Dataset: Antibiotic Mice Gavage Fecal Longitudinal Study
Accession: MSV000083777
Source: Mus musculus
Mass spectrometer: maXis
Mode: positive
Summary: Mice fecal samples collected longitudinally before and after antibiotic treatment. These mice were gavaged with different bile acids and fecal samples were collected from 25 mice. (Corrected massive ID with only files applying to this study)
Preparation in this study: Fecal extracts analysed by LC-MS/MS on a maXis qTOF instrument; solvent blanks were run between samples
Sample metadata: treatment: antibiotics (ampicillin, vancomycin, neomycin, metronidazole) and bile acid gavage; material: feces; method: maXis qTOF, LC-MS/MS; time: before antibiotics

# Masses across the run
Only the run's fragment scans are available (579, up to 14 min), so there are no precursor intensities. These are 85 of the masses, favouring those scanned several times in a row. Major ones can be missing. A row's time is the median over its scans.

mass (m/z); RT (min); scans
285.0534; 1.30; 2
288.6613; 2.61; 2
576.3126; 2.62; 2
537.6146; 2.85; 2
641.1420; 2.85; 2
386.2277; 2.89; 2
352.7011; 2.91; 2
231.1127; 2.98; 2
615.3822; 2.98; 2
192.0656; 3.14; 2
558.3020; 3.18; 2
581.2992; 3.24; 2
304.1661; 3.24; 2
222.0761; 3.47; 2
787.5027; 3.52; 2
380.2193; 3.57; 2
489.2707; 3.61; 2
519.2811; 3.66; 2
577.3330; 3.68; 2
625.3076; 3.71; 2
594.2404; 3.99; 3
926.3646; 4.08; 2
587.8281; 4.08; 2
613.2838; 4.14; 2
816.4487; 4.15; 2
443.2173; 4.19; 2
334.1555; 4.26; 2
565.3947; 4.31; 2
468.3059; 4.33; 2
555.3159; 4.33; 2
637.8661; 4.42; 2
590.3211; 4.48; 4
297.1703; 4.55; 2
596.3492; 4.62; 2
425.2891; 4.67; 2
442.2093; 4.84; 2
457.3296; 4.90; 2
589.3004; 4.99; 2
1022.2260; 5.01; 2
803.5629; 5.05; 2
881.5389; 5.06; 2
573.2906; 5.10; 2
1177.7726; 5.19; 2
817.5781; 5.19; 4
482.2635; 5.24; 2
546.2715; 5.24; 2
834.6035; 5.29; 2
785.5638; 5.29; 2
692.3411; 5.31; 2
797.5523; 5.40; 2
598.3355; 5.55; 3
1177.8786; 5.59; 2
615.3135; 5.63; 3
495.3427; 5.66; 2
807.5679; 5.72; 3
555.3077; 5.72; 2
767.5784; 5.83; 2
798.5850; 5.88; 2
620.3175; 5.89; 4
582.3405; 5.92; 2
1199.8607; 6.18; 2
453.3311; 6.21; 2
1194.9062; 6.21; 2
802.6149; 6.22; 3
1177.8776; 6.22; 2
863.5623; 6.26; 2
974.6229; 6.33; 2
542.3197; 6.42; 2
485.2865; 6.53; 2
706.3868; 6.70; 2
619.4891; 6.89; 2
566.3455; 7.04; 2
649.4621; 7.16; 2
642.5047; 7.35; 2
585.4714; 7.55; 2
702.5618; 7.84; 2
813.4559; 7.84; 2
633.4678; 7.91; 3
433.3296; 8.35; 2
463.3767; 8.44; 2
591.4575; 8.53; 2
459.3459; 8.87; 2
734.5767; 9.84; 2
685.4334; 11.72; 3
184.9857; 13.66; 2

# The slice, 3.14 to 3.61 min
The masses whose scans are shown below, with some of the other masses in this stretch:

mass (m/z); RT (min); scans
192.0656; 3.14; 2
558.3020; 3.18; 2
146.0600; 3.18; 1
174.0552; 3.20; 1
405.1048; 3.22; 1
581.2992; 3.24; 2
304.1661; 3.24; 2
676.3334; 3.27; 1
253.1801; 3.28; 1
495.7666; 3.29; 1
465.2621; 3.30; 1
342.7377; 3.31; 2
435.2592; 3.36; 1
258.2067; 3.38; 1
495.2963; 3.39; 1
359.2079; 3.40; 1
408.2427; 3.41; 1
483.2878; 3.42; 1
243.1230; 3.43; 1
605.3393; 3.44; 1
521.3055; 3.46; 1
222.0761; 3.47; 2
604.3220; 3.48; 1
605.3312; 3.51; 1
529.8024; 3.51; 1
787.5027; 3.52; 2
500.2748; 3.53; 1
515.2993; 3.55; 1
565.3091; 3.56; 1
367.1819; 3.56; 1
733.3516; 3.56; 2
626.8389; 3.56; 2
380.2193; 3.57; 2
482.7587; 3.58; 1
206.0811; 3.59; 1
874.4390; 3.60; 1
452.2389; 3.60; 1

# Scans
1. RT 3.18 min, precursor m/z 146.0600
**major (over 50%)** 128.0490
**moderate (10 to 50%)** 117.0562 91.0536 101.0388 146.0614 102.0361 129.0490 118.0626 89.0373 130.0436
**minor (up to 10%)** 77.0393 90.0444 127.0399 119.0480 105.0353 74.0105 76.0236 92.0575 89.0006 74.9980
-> Composition C9H8NO+; not identified further. May be an in-source fragment.
Peak assignments: 146.0614 C9H8NO+ (precursor); 128.0490 C9H6N+ (H2O lost); 119.0480 C8H7O+ (HCN lost); 117.0562 C8H7N+•; 101.0388 C8H5+ (CH3NO lost); 91.0536 C7H7+ (C2HNO lost); 77.0393 C6H5+ (C3H3NO lost)

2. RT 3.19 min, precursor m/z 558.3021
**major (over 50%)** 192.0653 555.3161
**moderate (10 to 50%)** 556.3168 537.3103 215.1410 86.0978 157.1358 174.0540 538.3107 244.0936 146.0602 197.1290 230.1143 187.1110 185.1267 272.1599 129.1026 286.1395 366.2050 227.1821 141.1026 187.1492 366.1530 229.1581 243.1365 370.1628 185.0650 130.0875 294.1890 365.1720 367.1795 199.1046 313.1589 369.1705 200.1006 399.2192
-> Fragments with one fitting formula: 141.1026 C7H13N2O+, 129.1026 C6H13N2O+.

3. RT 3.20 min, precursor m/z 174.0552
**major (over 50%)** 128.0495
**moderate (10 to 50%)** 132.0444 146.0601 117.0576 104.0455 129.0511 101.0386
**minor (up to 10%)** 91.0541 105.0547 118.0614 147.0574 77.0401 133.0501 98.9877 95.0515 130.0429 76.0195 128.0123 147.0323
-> Composition C10H8NO2+; not identified further. Class: Indoles and derivatives.
Peak assignments: 146.0601 C9H8NO+ (CO lost); 132.0444 C8H6NO+ (C2H2O lost); 128.0495 C9H6N+ (CH2O2 lost); 117.0576 C8H7N+•; 101.0386 C8H5+ (C2H3NO2 lost); 91.0541 C7H7+ (C3HNO2 lost)

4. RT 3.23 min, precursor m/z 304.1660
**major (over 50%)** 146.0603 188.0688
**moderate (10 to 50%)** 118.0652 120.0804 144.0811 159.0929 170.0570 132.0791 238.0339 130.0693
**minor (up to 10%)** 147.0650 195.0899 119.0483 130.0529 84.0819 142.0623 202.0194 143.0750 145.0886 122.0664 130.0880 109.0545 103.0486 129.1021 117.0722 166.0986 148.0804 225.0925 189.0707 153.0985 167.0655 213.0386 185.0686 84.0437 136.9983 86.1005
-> Fragments with one fitting formula: 144.0811 C10H10N+, 120.0804 C8H10N+, 118.0652 C8H8N+. Possible markers: 120.0804 (phenylalanine immonium).

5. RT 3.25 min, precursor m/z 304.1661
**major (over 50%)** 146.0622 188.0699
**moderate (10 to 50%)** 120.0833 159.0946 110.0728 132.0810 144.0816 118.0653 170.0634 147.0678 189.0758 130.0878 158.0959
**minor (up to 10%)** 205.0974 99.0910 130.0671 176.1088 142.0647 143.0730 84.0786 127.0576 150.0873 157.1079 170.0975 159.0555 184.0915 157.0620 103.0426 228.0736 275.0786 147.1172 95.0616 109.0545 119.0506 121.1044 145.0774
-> Fragments with one fitting formula: 158.0959 C11H12N+, 157.1079 C6H13N4O+, 147.1172 C11H15+, 142.0647 C10H8N+, 132.0810 C9H10N+, 118.0653 C8H8N+, 99.0910 C5H11N2+.

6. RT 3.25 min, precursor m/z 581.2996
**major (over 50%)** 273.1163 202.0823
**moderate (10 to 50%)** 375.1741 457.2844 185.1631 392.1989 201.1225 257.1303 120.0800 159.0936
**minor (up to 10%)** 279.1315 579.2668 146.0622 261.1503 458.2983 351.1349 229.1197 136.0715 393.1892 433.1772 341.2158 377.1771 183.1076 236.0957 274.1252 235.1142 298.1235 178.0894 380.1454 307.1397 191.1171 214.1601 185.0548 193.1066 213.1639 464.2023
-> Fragments with one fitting formula: 120.0800 C8H10N+.

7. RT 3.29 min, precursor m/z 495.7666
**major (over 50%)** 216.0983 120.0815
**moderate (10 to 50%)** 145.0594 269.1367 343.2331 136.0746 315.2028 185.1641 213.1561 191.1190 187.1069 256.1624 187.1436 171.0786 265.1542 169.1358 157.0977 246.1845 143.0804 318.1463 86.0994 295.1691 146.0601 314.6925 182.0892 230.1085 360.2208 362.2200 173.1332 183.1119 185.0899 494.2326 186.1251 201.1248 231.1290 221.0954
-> Fragments with one fitting formula: 173.1332 C13H17+, 143.0804 C6H11N2O2+, 120.0815 C8H10N+. Possible markers: 120.0815 (phenylalanine immonium).

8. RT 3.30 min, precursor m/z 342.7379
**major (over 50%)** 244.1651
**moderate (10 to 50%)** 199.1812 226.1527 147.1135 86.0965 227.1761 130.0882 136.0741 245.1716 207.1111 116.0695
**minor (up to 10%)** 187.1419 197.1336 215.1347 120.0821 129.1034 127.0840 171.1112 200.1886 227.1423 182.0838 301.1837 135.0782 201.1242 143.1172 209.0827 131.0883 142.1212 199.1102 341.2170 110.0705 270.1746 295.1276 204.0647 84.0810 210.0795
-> Fragments with one fitting formula: 116.0695 C5H10NO2+, 110.0705 C5H8N3+, 86.0965 C5H12N+. Possible markers: 86.0965 (leucine or isoleucine immonium).

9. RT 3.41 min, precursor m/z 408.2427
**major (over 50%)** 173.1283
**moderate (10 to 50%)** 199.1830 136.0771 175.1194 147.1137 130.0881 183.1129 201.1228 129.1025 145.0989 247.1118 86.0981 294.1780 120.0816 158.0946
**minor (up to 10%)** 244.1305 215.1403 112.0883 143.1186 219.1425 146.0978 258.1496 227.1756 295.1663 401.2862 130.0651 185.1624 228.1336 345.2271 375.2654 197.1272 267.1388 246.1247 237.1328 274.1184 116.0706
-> Fragments with one fitting formula: 143.1186 C7H15N2O+, 130.0651 C9H8N+, 129.1025 C6H13N2O+, 116.0706 C5H10NO2+.

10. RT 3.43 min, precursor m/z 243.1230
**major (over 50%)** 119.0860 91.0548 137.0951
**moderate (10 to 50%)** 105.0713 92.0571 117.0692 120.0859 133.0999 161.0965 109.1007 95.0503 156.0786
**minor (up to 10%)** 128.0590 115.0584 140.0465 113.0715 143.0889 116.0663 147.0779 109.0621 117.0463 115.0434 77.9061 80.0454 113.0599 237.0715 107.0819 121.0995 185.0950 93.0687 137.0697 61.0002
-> Composition C12H19O5+; not identified further.
Peak assignments: 161.0965 C11H13O+; 137.0951 C9H13O+ (C3H6O4 lost); 119.0860 C9H11+ (C3H8O5 lost); 117.0692 C9H9+; 113.0599 C6H9O2+ (C6H10O3 lost); 109.1007 C8H13+ (C4H6O5 lost); 93.0687 C7H9+ (C5H10O5 lost); 91.0548 C7H7+ (C5H12O5 lost)

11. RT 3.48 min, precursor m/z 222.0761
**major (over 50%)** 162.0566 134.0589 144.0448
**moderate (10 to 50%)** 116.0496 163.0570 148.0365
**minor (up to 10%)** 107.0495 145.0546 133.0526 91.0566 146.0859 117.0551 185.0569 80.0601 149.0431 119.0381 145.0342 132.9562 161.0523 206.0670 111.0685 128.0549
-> Best ion formula, uncertain: C11H12NO4+. A better scan would help confirm this.
Peak assignments: 144.0448 C9H6NO+ (C2H6O3 lost); 134.0589 C8H8NO+ (C3H4O3 lost); 116.0496 C8H6N+ (C3H6O4 lost); 107.0495 C7H7O+ (C4H5NO3 lost)

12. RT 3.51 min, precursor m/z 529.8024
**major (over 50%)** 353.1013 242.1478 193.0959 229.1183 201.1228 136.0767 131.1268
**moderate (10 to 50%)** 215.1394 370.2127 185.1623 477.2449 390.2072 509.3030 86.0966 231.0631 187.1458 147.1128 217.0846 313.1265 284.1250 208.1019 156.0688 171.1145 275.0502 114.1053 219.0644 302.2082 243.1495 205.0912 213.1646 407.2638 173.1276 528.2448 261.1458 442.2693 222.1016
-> Fragments with one fitting formula: 86.0966 C5H12N+. Possible markers: 86.0966 (leucine or isoleucine immonium).

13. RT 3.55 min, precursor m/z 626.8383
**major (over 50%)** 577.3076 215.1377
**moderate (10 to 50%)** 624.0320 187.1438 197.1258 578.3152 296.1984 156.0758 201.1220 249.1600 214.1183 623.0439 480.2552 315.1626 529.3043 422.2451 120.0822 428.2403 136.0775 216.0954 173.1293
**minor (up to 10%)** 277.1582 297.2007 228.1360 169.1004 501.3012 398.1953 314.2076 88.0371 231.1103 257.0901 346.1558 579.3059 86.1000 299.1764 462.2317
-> Fragments with one fitting formula: 169.1004 C13H13+, 156.0758 C6H10N3O2+.

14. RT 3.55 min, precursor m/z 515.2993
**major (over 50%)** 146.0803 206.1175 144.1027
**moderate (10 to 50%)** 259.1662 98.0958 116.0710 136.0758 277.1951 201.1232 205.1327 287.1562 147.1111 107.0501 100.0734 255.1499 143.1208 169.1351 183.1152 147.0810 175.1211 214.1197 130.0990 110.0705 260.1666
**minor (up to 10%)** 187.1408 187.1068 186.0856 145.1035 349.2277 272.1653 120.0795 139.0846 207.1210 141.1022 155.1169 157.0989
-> Fragments with one fitting formula: 146.0803 C6H12NO3+, 136.0758 C8H10NO+, 116.0710 C5H10NO2+, 110.0705 C5H8N3+, 98.0958 C6H12N+. Possible markers: 136.0758 (tyrosine immonium).

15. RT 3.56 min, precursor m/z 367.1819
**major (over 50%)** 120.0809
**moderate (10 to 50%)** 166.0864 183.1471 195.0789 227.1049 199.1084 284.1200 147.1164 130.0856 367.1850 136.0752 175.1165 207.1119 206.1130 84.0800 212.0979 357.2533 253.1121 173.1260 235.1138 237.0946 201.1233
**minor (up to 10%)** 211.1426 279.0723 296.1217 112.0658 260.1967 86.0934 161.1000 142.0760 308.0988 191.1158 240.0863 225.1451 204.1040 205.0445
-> Fragments with one fitting formula: 147.1164 C11H15+, 120.0809 C8H10N+, 84.0800 C5H10N+. Possible markers: 120.0809 (phenylalanine immonium).

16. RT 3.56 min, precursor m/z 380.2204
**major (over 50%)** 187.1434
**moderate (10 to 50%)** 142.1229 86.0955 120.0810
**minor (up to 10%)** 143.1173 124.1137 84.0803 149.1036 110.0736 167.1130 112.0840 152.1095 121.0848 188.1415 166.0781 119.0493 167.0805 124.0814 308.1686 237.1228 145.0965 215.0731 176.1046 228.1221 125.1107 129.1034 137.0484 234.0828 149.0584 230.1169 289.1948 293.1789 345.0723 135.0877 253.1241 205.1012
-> Tentatively Thr-Ile-Phe, CCC(C)C(NC(=O)C(N)C(C)O)C(=O)NC(Cc1ccccc1)C(=O)O or a related isomer (C19H29N3O5, [M+H]+). Class: Polypeptides.
Peak assignments: 187.1434 C9H19N2O2+ (C10H11NO3 lost); 167.0805 C8H11N2O2+; 143.1173 C7H15N2O+; 142.1229 C8H16NO+; 120.0810 C8H10N+; 119.0493 C8H7O+; 86.0955 C5H12N+; 84.0803 C5H10N+
Possible structures for C19H29N3O5 [M+H]+ (probability): Thr-Ile-Phe, CCC(C)C(NC(=O)C(N)C(C)O)C(=O)NC(Cc1ccccc1)C(=O)O (7%); Ile-Thr-Phe, CCC(C)C(N)C(=O)NC(C(=O)NC(Cc1ccccc1)C(=O)O)C(C)O (5%); Leu-Thr-Phe, CC(C)CC(N)C(=O)NC(C(=O)NC(Cc1ccccc1)C(=O)O)C(C)O (4%); Thr-Leu-Phe, CC(C)CC(NC(=O)C(N)C(C)O)C(=O)NC(Cc1ccccc1)C(=O)O (4%); none of these (80%)

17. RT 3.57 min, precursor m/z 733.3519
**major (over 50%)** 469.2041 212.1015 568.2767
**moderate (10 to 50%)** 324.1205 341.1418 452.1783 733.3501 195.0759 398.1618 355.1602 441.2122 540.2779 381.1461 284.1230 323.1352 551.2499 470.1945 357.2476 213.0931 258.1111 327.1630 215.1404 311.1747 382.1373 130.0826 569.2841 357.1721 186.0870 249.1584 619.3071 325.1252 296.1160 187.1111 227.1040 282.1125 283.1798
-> Best ion formula, uncertain: C33H49N8O11+.
Peak assignments: 733.3501 C33H49N8O11+ (precursor); 311.1747 C19H23N2O2+; 296.1160 C20H14N3+; 284.1230 C12H18N3O5+; 283.1798 C18H23N2O+; 282.1125 C17H16NO3+; 249.1584 C14H21N2O2+; 227.1040 C11H11N6+; 215.1404 C13H17N3+•; 195.0759 C9H11N2O3+; 187.1111 C13H15O+; 186.0870 C7H12N3O3+
Possible structures for C33H48N8O11 [M+H]+ (probability): CC(NC(=O)CNC(=O)C(CCC(=O)O)NC(=O)C1CCCN1C(=O)C(N)CC(N)=O)C(=O)NC(C(=O)NC(Cc1ccccc1)C(=O)O)C(C)C (in silico) (10%); none of these (90%)

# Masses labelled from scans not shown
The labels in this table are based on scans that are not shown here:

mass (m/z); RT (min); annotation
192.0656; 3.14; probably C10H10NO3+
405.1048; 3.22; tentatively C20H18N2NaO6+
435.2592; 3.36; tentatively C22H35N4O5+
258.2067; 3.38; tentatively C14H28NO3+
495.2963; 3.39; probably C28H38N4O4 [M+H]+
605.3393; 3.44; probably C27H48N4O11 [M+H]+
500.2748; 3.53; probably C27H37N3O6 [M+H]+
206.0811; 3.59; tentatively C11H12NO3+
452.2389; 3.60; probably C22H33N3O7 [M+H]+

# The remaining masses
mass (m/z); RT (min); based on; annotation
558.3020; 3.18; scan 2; unknown
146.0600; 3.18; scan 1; probably C9H8NO+
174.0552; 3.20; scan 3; C10H8NO2+
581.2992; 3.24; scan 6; unknown
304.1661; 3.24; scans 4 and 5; unknown
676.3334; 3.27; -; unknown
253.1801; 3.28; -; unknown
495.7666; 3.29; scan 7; unknown
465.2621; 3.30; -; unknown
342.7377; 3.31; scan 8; unknown
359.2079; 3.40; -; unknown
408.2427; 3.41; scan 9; unknown
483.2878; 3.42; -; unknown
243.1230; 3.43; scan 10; C12H19O5+
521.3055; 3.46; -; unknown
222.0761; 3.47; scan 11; tentatively C11H12NO4+
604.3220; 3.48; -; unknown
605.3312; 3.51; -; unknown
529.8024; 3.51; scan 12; unknown
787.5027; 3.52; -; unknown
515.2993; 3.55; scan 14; unknown
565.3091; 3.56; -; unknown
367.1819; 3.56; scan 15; unknown
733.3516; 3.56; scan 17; tentatively C33H49N8O11+
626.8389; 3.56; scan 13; unknown
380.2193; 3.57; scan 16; tentatively Thr-Ile-Phe or an isomer, C19H29N3O5 [M+H]+
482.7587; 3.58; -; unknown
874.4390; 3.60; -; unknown